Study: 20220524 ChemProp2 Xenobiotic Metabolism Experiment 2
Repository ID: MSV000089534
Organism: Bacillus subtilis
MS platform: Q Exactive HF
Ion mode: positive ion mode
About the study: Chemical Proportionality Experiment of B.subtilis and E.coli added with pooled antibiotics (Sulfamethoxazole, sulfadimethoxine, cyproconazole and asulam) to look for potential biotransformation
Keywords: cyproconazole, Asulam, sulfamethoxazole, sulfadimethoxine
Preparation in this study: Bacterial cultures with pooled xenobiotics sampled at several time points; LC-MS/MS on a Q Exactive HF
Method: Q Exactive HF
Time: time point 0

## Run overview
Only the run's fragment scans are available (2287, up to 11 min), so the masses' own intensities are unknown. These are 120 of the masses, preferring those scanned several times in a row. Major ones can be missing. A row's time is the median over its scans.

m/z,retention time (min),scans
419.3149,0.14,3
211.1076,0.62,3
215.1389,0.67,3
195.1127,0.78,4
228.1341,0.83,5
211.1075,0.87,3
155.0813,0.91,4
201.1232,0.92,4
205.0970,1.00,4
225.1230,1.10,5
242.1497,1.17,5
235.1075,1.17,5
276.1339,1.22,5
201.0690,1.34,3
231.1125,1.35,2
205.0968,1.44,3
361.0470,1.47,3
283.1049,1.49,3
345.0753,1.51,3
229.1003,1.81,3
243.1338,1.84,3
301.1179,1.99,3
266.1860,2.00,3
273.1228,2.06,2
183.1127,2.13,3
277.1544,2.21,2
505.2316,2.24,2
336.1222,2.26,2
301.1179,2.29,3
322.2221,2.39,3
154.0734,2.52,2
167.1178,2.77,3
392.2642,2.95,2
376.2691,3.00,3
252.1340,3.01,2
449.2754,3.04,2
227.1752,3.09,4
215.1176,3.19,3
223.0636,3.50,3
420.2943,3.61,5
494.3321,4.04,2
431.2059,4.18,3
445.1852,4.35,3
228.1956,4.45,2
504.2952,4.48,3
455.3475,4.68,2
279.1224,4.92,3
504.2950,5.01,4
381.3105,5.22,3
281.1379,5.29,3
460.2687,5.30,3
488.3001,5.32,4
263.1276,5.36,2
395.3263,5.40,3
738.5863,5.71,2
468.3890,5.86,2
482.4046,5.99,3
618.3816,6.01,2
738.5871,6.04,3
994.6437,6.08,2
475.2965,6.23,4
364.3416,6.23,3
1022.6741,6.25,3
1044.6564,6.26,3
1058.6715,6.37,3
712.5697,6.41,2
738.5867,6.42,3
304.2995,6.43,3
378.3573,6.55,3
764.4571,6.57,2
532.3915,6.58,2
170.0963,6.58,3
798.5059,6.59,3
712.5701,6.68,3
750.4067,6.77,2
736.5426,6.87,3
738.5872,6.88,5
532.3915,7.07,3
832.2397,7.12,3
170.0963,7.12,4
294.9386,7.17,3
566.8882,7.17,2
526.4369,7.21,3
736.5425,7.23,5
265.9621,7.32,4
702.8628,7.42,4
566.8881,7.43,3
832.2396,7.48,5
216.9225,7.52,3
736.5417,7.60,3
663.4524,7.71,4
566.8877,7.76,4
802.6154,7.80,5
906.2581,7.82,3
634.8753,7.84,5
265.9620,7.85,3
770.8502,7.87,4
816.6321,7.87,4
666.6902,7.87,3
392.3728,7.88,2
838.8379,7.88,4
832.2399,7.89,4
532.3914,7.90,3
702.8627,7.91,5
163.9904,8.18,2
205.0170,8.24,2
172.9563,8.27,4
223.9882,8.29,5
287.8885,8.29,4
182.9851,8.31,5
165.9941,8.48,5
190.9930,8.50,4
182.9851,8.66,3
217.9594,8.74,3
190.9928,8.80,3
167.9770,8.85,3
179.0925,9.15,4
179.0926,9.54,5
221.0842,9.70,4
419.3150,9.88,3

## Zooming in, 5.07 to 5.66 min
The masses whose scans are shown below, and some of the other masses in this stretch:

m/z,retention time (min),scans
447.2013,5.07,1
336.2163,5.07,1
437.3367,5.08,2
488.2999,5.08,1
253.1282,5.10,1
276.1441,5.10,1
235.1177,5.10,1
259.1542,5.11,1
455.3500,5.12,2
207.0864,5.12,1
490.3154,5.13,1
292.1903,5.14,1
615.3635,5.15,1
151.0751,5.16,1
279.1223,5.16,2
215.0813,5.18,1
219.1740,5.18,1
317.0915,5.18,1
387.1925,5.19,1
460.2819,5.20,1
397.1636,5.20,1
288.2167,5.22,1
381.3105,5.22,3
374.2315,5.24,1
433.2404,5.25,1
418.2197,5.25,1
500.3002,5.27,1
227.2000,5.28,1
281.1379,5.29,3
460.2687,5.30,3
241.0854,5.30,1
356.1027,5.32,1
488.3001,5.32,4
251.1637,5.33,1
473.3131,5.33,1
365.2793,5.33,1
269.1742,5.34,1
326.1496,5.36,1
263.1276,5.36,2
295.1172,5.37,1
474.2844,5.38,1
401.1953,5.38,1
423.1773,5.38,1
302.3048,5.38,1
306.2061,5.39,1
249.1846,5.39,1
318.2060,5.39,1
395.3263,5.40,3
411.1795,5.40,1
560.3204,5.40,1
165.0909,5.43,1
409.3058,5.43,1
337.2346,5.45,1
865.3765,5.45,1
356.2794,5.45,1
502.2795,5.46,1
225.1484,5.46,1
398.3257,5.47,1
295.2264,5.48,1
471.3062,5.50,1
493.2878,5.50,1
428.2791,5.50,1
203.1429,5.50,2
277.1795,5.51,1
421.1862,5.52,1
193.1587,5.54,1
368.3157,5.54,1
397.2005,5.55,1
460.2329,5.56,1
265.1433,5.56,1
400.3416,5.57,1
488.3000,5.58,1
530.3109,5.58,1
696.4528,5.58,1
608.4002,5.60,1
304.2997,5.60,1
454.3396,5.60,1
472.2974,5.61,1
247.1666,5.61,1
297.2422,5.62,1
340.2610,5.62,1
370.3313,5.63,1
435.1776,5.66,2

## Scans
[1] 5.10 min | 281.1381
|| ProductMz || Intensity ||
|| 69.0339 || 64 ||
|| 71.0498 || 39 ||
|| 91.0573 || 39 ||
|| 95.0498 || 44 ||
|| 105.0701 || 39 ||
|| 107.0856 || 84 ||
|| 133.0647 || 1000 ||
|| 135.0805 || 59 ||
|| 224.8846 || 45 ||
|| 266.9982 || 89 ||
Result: Composition C15H21O5+; not identified further.
Fragment ions:
m/z 69.0339 C4H5O+
m/z 95.0498 C6H7O+
m/z 107.0856 C8H11+
m/z 133.0647 C9H9O+
m/z 135.0805 C9H11O+

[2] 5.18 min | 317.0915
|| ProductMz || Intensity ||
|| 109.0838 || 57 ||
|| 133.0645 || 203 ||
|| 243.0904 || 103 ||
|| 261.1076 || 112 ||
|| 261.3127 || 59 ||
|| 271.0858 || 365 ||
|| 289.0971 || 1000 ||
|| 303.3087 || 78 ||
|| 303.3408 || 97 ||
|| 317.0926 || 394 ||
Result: Ion C19H13N2O3+, likely [M+H]+ of C19H12N2O3; structure open.
Fragment ions:
m/z 271.0858 C18H11N2O+
m/z 289.0971 C18H13N2O2+
m/z 317.0926 C19H13N2O3+ (precursor)
Possible structures for C19H12N2O3 [M+H]+ (probability):
44% 1-benzoyl-9H-pyrido[3,4-b]indole-3-carboxylic acid, O=C(O)c1cc2c([nH]c3ccccc32)c(C(=O)c2ccccc2)n1
7% O=Cc1c2[nH]c3ccc(O)cc3c2cc2[nH]c3ccc(O)cc3c12
7% O=Cc1c2[nH]c3ccc(O)cc3c2cc2[nH]c3c(O)cccc3c12
5% O=Cc1c2[nH]c3c(O)cccc3c2cc2[nH]c3ccc(O)cc3c12
37% other

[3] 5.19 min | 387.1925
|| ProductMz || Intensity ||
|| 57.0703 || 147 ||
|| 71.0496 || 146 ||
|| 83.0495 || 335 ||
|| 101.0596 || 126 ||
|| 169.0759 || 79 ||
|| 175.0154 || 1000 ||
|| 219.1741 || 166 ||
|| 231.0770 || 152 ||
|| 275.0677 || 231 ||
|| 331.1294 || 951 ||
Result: Ion formula probably C21H27N2O5+.
Fragment ions:
m/z 57.0703 C4H9+
m/z 71.0496 C4H7O+
m/z 83.0495 C5H7O+
m/z 101.0596 C5H9O2+
m/z 169.0759 C11H9N2+
m/z 219.1741 C15H23O+
m/z 231.0770 C12H11N2O3+
m/z 331.1294 C17H19N2O5+

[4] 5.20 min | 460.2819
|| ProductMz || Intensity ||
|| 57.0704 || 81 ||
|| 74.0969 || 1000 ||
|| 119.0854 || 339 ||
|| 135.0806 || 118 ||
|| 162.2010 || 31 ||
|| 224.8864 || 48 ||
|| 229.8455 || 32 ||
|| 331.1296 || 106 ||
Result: Small ions: 135.0806 C9H11O+, 119.0854 C9H11+, 74.0969 C4H12N+, 57.0704 C4H9+. Formula: undetermined. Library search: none.

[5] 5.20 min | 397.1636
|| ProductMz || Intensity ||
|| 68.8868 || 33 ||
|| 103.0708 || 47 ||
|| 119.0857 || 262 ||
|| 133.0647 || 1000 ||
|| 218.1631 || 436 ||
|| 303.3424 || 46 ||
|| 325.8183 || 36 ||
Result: Small ions: 119.0857 C9H11+. Tentative formulas, best first: C15H29N2O8S+ 0.34. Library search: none.

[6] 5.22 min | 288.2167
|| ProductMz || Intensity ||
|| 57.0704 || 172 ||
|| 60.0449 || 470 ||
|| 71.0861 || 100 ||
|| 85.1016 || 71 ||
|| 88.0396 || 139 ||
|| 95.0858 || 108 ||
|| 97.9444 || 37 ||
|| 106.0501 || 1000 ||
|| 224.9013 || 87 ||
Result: C15H29NO4, [M+H]+, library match (level 2). SMILES C(C)CCCCCCCCCC(=O)NC(CO)C(=O)O Chain, branch and double-bond positions are not determined.
Fragment ions:
m/z 57.0704 C4H9+
m/z 60.0449 C2H6NO+
m/z 71.0861 C5H11+
m/z 85.1016 C6H13+
m/z 88.0396 C3H6NO2+
m/z 95.0858 C7H11+
m/z 106.0501 C3H8NO3+

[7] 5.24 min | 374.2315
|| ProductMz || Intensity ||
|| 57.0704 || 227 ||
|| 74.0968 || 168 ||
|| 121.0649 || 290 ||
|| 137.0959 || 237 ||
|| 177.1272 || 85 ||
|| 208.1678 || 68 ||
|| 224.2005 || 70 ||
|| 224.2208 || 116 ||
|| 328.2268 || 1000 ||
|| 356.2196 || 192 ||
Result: Ion formula probably C22H32NO4+.
Fragment ions:
m/z 57.0704 C4H9+
m/z 74.0968 C4H12N+
m/z 121.0649 C8H9O+
m/z 137.0959 C9H13O+
m/z 177.1272 C12H17O+
m/z 224.2005 C14H26NO+
m/z 328.2268 C21H30NO2+

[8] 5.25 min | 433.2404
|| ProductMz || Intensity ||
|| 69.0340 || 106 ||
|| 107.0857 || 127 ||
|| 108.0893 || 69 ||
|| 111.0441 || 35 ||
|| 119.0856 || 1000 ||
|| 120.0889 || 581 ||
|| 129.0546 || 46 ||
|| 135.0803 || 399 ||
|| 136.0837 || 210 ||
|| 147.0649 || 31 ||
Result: Small ions: 135.0803 C9H11O+, 119.0856 C9H11+, 107.0857 C8H11+. Formula: undetermined. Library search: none.

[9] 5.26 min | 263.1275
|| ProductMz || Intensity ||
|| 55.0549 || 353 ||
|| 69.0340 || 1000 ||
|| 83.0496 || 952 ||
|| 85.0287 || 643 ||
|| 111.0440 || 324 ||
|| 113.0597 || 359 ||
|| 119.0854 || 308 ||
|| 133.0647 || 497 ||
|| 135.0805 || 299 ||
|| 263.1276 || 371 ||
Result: Composition C15H19O4+; not identified further.
Fragment ions:
m/z 55.0549 C4H7+
m/z 69.0340 C4H5O+
m/z 83.0496 C5H7O+
m/z 85.0287 C4H5O2+
m/z 111.0440 C6H7O2+
m/z 113.0597 C6H9O2+
m/z 119.0854 C9H11+
m/z 133.0647 C9H9O+
m/z 135.0805 C9H11O+
m/z 263.1276 C15H19O4+ (precursor)

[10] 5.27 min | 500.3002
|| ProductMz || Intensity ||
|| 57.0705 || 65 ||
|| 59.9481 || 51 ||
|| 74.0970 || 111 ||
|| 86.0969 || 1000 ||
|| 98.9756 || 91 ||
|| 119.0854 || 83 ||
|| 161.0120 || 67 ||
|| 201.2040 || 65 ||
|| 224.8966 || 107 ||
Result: Small ions: 119.0854 C9H11+, 86.0969 C5H12N+. Often a marker: 86.0969 (leucine or isoleucine immonium); isomers are possible. Tentative formulas, best first: C29H42NO6+ 0.34. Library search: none.

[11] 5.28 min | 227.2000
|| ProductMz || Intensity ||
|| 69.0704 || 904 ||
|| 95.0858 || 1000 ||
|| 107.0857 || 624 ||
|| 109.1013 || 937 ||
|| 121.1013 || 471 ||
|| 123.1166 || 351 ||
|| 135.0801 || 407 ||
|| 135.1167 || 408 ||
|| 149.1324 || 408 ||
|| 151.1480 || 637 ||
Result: Ion C14H27O2+, likely [M+H]+ of C14H26O2; structure open.
Fragment ions:
m/z 69.0704 C5H9+
m/z 95.0858 C7H11+
m/z 107.0857 C8H11+
m/z 109.1013 C8H13+
m/z 121.1013 C9H13+
m/z 123.1166 C9H15+
m/z 149.1324 C11H17+
m/z 151.1480 C11H19+

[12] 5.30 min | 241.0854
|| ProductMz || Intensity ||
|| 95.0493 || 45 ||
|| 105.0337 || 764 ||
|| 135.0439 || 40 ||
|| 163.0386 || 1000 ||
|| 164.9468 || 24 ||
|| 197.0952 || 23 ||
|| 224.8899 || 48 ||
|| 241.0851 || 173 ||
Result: [M+H]+ of C15H12O3; best candidate, uncertain: methyl 4-benzoylbenzoate, COC(=O)c1ccc(C(=O)c2ccccc2)cc1. Class: Benzene and substituted derivatives.
Fragment ions:
m/z 95.0493 C6H7O+
m/z 105.0337 C7H5O+
m/z 135.0439 C8H7O2+
m/z 163.0386 C9H7O3+
m/z 241.0851 C15H13O3+ (precursor)
Possible structures for C15H12O3 [M+H]+ (probability):
51% methyl 4-benzoylbenzoate, COC(=O)c1ccc(C(=O)c2ccccc2)cc1
3% Cc1cc2ooc2c(C(=O)c2ccccc2)c1C
46% other

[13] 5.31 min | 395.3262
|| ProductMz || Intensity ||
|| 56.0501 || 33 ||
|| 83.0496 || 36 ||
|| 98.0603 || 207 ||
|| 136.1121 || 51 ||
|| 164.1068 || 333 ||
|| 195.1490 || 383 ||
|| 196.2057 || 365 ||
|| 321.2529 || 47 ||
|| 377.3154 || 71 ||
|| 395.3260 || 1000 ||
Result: Composition C23H43N2O3+; not identified further.
Fragment ions:
m/z 56.0501 C3H6N+
m/z 83.0496 C5H7O+
m/z 98.0603 C5H8NO+
m/z 136.1121 C9H14N+
m/z 164.1068 C10H14NO+
m/z 195.1490 C11H19N2O+
m/z 196.2057 C13H26N+
m/z 321.2529 C19H33N2O2+
m/z 377.3154 C23H41N2O2+
m/z 395.3260 C23H43N2O3+ (precursor)
Possible structures for C23H42N2O3 [M+H]+ (probability):
12% CN1C(=O)C2(CC(C)(C)N(O)C(C)(C)C2)OC12CCCCCCCCCCC2 (in silico)
88% other

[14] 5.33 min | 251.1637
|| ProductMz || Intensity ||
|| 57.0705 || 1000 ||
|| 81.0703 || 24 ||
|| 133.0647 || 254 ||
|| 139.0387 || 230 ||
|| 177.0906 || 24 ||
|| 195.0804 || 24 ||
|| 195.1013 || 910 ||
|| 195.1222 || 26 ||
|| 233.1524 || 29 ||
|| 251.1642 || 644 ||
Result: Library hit: 3,5-Di-Tert-Butyl-4-Hydroxybenzoic Acid; C15H22O3; [M+H]+; CC(C)(C)c1cc(C(=O)O)cc(C(C)(C)C)c1O. No standard was run, so an isomer is possible.
Fragment ions:
m/z 57.0705 C4H9+ from *C(C)(C)C
m/z 139.0387 C7H7O3+
m/z 177.0906 C11H13O2+
m/z 195.1013 C11H15O3+ from *c1cc(C(=O)O)cc(C(C)(C)C)c1O
m/z 251.1642 C15H23O3+ (precursor)

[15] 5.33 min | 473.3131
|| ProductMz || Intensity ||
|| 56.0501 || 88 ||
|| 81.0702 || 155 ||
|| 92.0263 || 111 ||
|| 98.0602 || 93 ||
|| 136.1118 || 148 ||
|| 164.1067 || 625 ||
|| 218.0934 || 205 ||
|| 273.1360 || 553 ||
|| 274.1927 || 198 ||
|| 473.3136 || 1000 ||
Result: Small ions: 164.1067 C10H14NO+, 136.1118 C9H14N+, 98.0602 C5H8NO+, 81.0702 C6H9+. Formula: undetermined. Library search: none.

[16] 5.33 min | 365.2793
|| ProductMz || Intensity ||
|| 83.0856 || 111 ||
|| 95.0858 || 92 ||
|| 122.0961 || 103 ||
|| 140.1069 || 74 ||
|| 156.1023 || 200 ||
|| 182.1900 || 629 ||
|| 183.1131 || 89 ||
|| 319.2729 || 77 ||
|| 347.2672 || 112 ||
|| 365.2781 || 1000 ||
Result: Composition C21H37N2O3+; not identified further.
Fragment ions:
m/z 83.0856 C6H11+
m/z 95.0858 C7H11+
m/z 122.0961 C8H12N+
m/z 140.1069 C8H14NO+
m/z 156.1023 C8H14NO2+
m/z 182.1900 C12H24N+
m/z 183.1131 C9H15N2O2+
m/z 365.2781 C21H37N2O3+ (precursor)

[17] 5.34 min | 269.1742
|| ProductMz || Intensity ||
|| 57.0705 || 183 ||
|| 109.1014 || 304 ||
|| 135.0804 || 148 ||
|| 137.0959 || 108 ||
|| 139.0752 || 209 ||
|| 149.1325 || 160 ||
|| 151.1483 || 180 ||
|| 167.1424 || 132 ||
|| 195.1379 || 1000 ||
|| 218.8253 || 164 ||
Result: Ion C15H25O4+, likely [M+H]+ of C15H24O4; structure open.
Fragment ions:
m/z 57.0705 C4H9+
m/z 109.1014 C8H13+
m/z 135.0804 C9H11O+
m/z 137.0959 C9H13O+
m/z 139.0752 C8H11O2+
m/z 149.1325 C11H17+
m/z 151.1483 C11H19+
m/z 167.1424 C11H19O+
m/z 195.1379 C12H19O2+

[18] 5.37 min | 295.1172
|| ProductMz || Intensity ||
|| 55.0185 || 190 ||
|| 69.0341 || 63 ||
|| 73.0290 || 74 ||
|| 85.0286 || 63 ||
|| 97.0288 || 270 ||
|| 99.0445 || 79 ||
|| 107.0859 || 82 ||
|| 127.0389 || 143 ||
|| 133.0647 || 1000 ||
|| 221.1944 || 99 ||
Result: Composition C15H19O6+; not identified further.
Fragment ions:
m/z 55.0185 C3H3O+
m/z 69.0341 C4H5O+
m/z 73.0290 C3H5O2+
m/z 85.0286 C4H5O2+
m/z 97.0288 C5H5O2+
m/z 99.0445 C5H7O2+
m/z 107.0859 C8H11+
m/z 127.0389 C6H7O3+
m/z 133.0647 C9H9O+

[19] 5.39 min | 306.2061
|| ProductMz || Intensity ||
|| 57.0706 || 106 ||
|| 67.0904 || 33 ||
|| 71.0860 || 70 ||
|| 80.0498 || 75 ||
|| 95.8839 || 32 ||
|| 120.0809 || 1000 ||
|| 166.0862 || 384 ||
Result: Ion C18H28NO3+, likely [M+H]+ of C18H27NO3; structure open. Class: Carboxylic acids and derivatives.
Fragment ions:
m/z 57.0706 C4H9+
m/z 71.0860 C5H11+
m/z 80.0498 C5H6N+
m/z 120.0809 C8H10N+
m/z 166.0862 C9H12NO2+
Possible structures for C18H27NO3 [M+H]+ (probability):
29% Phe-C9:0, CCCCCCCCC(=O)NC(Cc1ccccc1)C(=O)O
71% other

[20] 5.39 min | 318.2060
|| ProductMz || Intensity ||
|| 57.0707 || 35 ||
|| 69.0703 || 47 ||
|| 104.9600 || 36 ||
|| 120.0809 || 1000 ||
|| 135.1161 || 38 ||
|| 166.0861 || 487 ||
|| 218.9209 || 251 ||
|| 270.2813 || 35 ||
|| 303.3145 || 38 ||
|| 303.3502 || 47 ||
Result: Composition C19H28NO3+; not identified further. Class: Carboxylic acids and derivatives.
Fragment ions:
m/z 69.0703 C5H9+
m/z 120.0809 C8H10N+
m/z 166.0861 C9H12NO2+

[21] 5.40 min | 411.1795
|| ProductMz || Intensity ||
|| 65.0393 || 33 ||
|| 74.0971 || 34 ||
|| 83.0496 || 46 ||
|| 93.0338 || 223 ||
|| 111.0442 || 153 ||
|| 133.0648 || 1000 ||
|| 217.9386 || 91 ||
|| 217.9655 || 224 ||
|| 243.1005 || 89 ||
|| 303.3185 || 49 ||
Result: Ion C24H27O6+, likely [M+H]+ of C24H26O6; structure open.
Fragment ions:
m/z 83.0496 C5H7O+
m/z 93.0338 C6H5O+
m/z 111.0442 C6H7O2+
m/z 133.0648 C9H9O+
Possible structures for C24H26O6 [M+H]+ (probability):
49% CCc1ccc(C(=O)OC2COC3C(OC(=O)c4ccc(CC)cc4)COC23)cc1
51% other

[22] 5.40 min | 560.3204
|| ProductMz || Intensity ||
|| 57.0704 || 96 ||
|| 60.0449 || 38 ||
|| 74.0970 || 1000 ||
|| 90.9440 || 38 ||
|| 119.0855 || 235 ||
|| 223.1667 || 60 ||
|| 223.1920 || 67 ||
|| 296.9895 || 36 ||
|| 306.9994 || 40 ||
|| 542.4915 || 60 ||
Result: Small ions: 119.0855 C9H11+, 57.0704 C4H9+. Formula: undetermined. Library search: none.

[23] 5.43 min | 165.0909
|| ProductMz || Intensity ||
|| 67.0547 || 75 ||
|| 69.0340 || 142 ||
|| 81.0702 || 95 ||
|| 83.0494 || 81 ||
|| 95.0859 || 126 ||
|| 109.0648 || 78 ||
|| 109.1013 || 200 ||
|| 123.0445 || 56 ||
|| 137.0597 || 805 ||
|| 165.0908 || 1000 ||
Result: Composition C10H13O2+; not identified further.
Fragment ions:
m/z 67.0547 C5H7+
m/z 69.0340 C4H5O+
m/z 81.0702 C6H9+
m/z 83.0494 C5H7O+
m/z 95.0859 C7H11+
m/z 109.0648 C7H9O+
m/z 109.1013 C8H13+
m/z 123.0445 C7H7O2+
m/z 137.0597 C8H9O2+
m/z 165.0908 C10H13O2+ (precursor)

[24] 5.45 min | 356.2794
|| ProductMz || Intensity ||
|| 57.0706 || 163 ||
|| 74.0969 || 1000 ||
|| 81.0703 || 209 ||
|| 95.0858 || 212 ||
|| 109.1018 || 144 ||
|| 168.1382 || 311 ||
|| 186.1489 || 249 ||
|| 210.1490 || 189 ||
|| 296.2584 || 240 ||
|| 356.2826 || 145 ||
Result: Composition C20H38NO4+; not identified further.
Fragment ions:
m/z 57.0706 C4H9+
m/z 74.0969 C4H12N+
m/z 81.0703 C6H9+
m/z 95.0858 C7H11+
m/z 109.1018 C8H13+
m/z 168.1382 C10H18NO+
m/z 186.1489 C10H20NO2+
m/z 210.1490 C12H20NO2+
m/z 296.2584 C18H34NO2+
m/z 356.2826 C20H38NO4+ (precursor)

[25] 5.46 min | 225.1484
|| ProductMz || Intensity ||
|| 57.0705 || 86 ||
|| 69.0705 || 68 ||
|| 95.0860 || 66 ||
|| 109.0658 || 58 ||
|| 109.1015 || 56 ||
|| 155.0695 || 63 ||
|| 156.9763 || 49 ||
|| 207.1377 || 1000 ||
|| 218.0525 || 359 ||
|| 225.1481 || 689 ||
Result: Ion C13H21O3+, likely [M+H]+ of C13H20O3; structure open.
Fragment ions:
m/z 57.0705 C4H9+
m/z 69.0705 C5H9+
m/z 95.0860 C7H11+
m/z 109.1015 C8H13+
m/z 155.0695 C8H11O3+
m/z 207.1377 C13H19O2+
m/z 225.1481 C13H21O3+ (precursor)
Possible structures for C13H20O3 [M+H]+ (probability):
13% 5-octylfuran-2-carboxylic acid, CCCCCCCCc1ccc(C(=O)O)o1
11% 3-(3-methyl-5-pentylfuran-2-yl)propanoic acid, CCCCCc1cc(C)c(CCC(=O)O)o1
3% 3-(5-hexylfuran-2-yl)propanoic acid, CCCCCCc1ccc(CCC(=O)O)o1
73% other

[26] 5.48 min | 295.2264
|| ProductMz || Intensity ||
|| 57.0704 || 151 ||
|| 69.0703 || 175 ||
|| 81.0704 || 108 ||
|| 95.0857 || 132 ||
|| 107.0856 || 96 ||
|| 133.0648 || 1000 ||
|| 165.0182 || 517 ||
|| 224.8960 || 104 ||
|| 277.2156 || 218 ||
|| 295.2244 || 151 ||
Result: Composition C18H31O3+; not identified further.
Fragment ions:
m/z 57.0704 C4H9+
m/z 69.0703 C5H9+
m/z 81.0704 C6H9+
m/z 95.0857 C7H11+
m/z 107.0856 C8H11+
m/z 133.0648 C9H9O+
m/z 277.2156 C18H29O2+
m/z 295.2244 C18H31O3+ (precursor)

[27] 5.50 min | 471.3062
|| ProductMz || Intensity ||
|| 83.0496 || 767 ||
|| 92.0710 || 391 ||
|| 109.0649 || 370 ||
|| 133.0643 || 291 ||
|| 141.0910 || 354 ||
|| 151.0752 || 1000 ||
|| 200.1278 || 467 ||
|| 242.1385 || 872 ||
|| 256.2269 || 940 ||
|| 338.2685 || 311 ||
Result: Small ions: 141.0910 C8H13O2+, 133.0643 C9H9O+, 109.0649 C7H9O+, 92.0710 C3H10NO2+, 83.0496 C5H7O+. Formula: undetermined. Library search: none.

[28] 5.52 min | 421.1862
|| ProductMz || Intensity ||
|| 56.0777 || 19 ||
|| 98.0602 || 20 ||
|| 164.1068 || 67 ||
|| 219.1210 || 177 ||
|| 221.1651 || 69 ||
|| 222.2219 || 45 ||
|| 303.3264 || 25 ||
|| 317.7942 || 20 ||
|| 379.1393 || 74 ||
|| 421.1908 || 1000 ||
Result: Neutral losses: C3H6 to 379.1393. Small ions: 164.1068 C10H14NO+, 98.0602 C5H8NO+. Tentative formulas, best first: C23H25N4O4+ 0.12. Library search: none.

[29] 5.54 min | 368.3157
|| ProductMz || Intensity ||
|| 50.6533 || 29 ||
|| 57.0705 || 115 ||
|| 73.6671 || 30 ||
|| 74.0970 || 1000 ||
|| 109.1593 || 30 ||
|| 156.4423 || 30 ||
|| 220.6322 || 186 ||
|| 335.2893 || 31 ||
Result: Composition C22H42NO3+; not identified further.
Fragment ions:
m/z 57.0705 C4H9+
m/z 74.0970 C4H12N+

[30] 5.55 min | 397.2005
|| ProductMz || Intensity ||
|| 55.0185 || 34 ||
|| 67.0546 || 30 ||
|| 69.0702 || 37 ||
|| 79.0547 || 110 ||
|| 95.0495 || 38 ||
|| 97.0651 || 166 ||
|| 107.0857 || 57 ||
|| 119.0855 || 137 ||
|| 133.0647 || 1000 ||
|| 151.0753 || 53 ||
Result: Ion formula probably C24H29O5+. Another ion of the same compound would help confirm this.
Fragment ions:
m/z 79.0547 C6H7+
m/z 97.0651 C6H9O+
m/z 107.0857 C8H11+
m/z 119.0855 C9H11+
m/z 133.0647 C9H9O+
m/z 151.0753 C9H11O2+

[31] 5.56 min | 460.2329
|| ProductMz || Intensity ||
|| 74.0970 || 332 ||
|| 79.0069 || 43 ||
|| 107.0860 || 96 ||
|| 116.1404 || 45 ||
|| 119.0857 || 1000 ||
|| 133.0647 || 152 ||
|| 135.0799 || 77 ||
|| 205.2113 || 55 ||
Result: Small ions: 119.0857 C9H11+, 107.0860 C8H11+. Formula: undetermined. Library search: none.

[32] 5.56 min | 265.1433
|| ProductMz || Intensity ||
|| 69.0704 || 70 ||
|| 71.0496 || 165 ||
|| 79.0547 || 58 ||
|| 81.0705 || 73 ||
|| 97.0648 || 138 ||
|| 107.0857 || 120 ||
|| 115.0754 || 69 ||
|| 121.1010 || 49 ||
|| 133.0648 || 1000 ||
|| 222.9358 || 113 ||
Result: Ion C15H21O4+, likely [M+H]+ of C15H20O4; structure open. Class: Benzene and substituted derivatives.
Fragment ions:
m/z 69.0704 C5H9+
m/z 71.0496 C4H7O+
m/z 79.0547 C6H7+
m/z 81.0705 C6H9+
m/z 97.0648 C6H9O+
m/z 107.0857 C8H11+
m/z 115.0754 C6H11O2+
m/z 121.1010 C9H13+
m/z 133.0648 C9H9O+

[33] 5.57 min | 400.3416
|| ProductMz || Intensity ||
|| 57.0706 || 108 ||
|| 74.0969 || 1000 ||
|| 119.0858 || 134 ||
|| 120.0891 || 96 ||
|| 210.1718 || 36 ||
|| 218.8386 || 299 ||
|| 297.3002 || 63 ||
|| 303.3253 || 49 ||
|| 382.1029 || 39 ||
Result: Tentative formulas, best first: C23H46NO4+ 0.74. Under C23H46NO4+: assigned ions: 119.0858 C9H11+, 74.0969 C4H12N+, 57.0706 C4H9+. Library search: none.

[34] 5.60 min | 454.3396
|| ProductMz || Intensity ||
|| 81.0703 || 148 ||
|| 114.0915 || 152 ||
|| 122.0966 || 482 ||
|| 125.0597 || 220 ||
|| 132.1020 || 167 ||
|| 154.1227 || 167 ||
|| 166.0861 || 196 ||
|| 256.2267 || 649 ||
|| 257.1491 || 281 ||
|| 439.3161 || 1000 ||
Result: Small ions: 154.1227 C9H16NO+, 132.1020 C6H14NO2+, 125.0597 C7H9O2+, 122.0966 C8H12N+, 114.0915 C6H12NO+, 81.0703 C6H9+. Formula: undetermined. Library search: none.

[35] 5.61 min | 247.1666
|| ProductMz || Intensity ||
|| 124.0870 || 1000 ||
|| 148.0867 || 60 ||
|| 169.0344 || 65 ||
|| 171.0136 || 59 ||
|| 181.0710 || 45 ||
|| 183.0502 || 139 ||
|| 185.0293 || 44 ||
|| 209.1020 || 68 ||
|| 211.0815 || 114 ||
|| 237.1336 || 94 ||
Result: Ion formula probably C12H19N6+.
Fragment ions:
m/z 124.0870 C6H10N3+
m/z 148.0867 C8H10N3+

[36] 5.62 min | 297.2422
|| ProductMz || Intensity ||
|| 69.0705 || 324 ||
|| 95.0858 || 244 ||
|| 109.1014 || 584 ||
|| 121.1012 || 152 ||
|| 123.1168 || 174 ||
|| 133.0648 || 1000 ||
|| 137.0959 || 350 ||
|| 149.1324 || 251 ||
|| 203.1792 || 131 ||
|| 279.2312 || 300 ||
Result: Composition C18H33O3+; not identified further.
Fragment ions:
m/z 69.0705 C5H9+
m/z 95.0858 C7H11+
m/z 109.1014 C8H13+
m/z 121.1012 C9H13+
m/z 123.1168 C9H15+
m/z 133.0648 C9H9O+
m/z 137.0959 C9H13O+
m/z 149.1324 C11H17+
m/z 203.1792 C15H23+
m/z 279.2312 C18H31O2+

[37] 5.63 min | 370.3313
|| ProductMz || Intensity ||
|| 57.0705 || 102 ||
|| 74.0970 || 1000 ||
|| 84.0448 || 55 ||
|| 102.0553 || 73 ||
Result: Composition C22H44NO3+; not identified further. Class: Fatty Acyls.
Fragment ions:
m/z 57.0705 C4H9+
m/z 74.0970 C4H12N+
m/z 84.0448 C4H6NO+
m/z 102.0553 C4H8NO2+

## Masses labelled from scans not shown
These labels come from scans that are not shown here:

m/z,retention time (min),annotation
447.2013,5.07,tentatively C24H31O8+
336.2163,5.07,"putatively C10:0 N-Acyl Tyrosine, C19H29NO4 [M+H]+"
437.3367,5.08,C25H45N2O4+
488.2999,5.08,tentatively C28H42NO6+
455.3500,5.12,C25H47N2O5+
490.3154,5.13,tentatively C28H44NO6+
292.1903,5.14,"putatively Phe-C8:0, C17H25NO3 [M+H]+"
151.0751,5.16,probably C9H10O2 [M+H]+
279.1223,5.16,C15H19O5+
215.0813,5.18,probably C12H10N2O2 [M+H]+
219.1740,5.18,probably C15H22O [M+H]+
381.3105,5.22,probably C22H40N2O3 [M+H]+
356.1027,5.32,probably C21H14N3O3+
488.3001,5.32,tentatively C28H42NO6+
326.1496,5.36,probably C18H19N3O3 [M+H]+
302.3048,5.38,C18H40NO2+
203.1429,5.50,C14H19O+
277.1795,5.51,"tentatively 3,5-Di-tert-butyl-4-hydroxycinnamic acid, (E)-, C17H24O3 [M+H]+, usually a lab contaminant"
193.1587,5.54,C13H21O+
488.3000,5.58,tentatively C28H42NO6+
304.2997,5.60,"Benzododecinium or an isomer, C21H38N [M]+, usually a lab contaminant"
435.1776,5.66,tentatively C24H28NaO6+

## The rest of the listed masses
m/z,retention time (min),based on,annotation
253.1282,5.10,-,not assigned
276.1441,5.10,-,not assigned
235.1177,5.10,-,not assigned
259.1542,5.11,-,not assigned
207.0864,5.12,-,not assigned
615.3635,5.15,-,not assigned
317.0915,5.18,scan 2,probably C19H12N2O3 [M+H]+
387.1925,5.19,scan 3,tentatively C21H27N2O5+
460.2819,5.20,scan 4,not assigned
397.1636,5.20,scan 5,not assigned
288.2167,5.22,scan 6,"putatively CCCCCCCCCCCC(=O)NC(CO)C(=O)O or an isomer, C15H29NO4 [M+H]+"
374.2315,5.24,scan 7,tentatively C22H32NO4+
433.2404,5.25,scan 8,not assigned
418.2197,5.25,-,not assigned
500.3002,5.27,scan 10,not assigned
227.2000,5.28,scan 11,probably C14H26O2 [M+H]+
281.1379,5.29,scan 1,C15H21O5+
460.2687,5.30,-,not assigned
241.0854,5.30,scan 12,"tentatively methyl 4-benzoylbenzoate, C15H12O3 [M+H]+, usually a lab contaminant"
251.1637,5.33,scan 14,"putatively 3,5-Di-Tert-Butyl-4-Hydroxybenzoic Acid, C15H22O3 [M+H]+, usually a lab contaminant"
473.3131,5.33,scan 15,not assigned
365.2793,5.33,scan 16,C21H37N2O3+
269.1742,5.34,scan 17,probably C15H24O4 [M+H]+
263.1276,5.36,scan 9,C15H19O4+
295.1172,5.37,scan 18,C15H19O6+
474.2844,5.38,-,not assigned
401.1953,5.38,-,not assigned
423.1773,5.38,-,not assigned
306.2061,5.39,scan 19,probably C18H27NO3 [M+H]+
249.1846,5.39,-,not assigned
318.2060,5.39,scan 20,C19H28NO3+
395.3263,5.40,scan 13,C23H43N2O3+
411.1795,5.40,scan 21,probably C24H26O6 [M+H]+
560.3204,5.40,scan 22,not assigned
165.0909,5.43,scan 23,C10H13O2+
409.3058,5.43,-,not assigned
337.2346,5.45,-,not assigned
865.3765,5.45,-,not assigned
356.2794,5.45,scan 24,C20H38NO4+
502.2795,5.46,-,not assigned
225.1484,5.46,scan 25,probably C13H20O3 [M+H]+
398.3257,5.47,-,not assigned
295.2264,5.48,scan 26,C18H31O3+
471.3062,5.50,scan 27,not assigned
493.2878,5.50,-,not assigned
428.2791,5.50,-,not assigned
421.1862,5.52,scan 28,not assigned
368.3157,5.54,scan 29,C22H42NO3+
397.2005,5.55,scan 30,tentatively C24H29O5+
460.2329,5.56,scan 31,not assigned
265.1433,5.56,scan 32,probably C15H20O4 [M+H]+
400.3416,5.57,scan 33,not assigned
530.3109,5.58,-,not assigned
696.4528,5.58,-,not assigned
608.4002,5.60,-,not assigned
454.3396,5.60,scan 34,not assigned
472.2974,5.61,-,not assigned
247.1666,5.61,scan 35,tentatively C12H19N6+
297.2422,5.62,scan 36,C18H33O3+
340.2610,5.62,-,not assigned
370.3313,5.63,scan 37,C22H44NO3+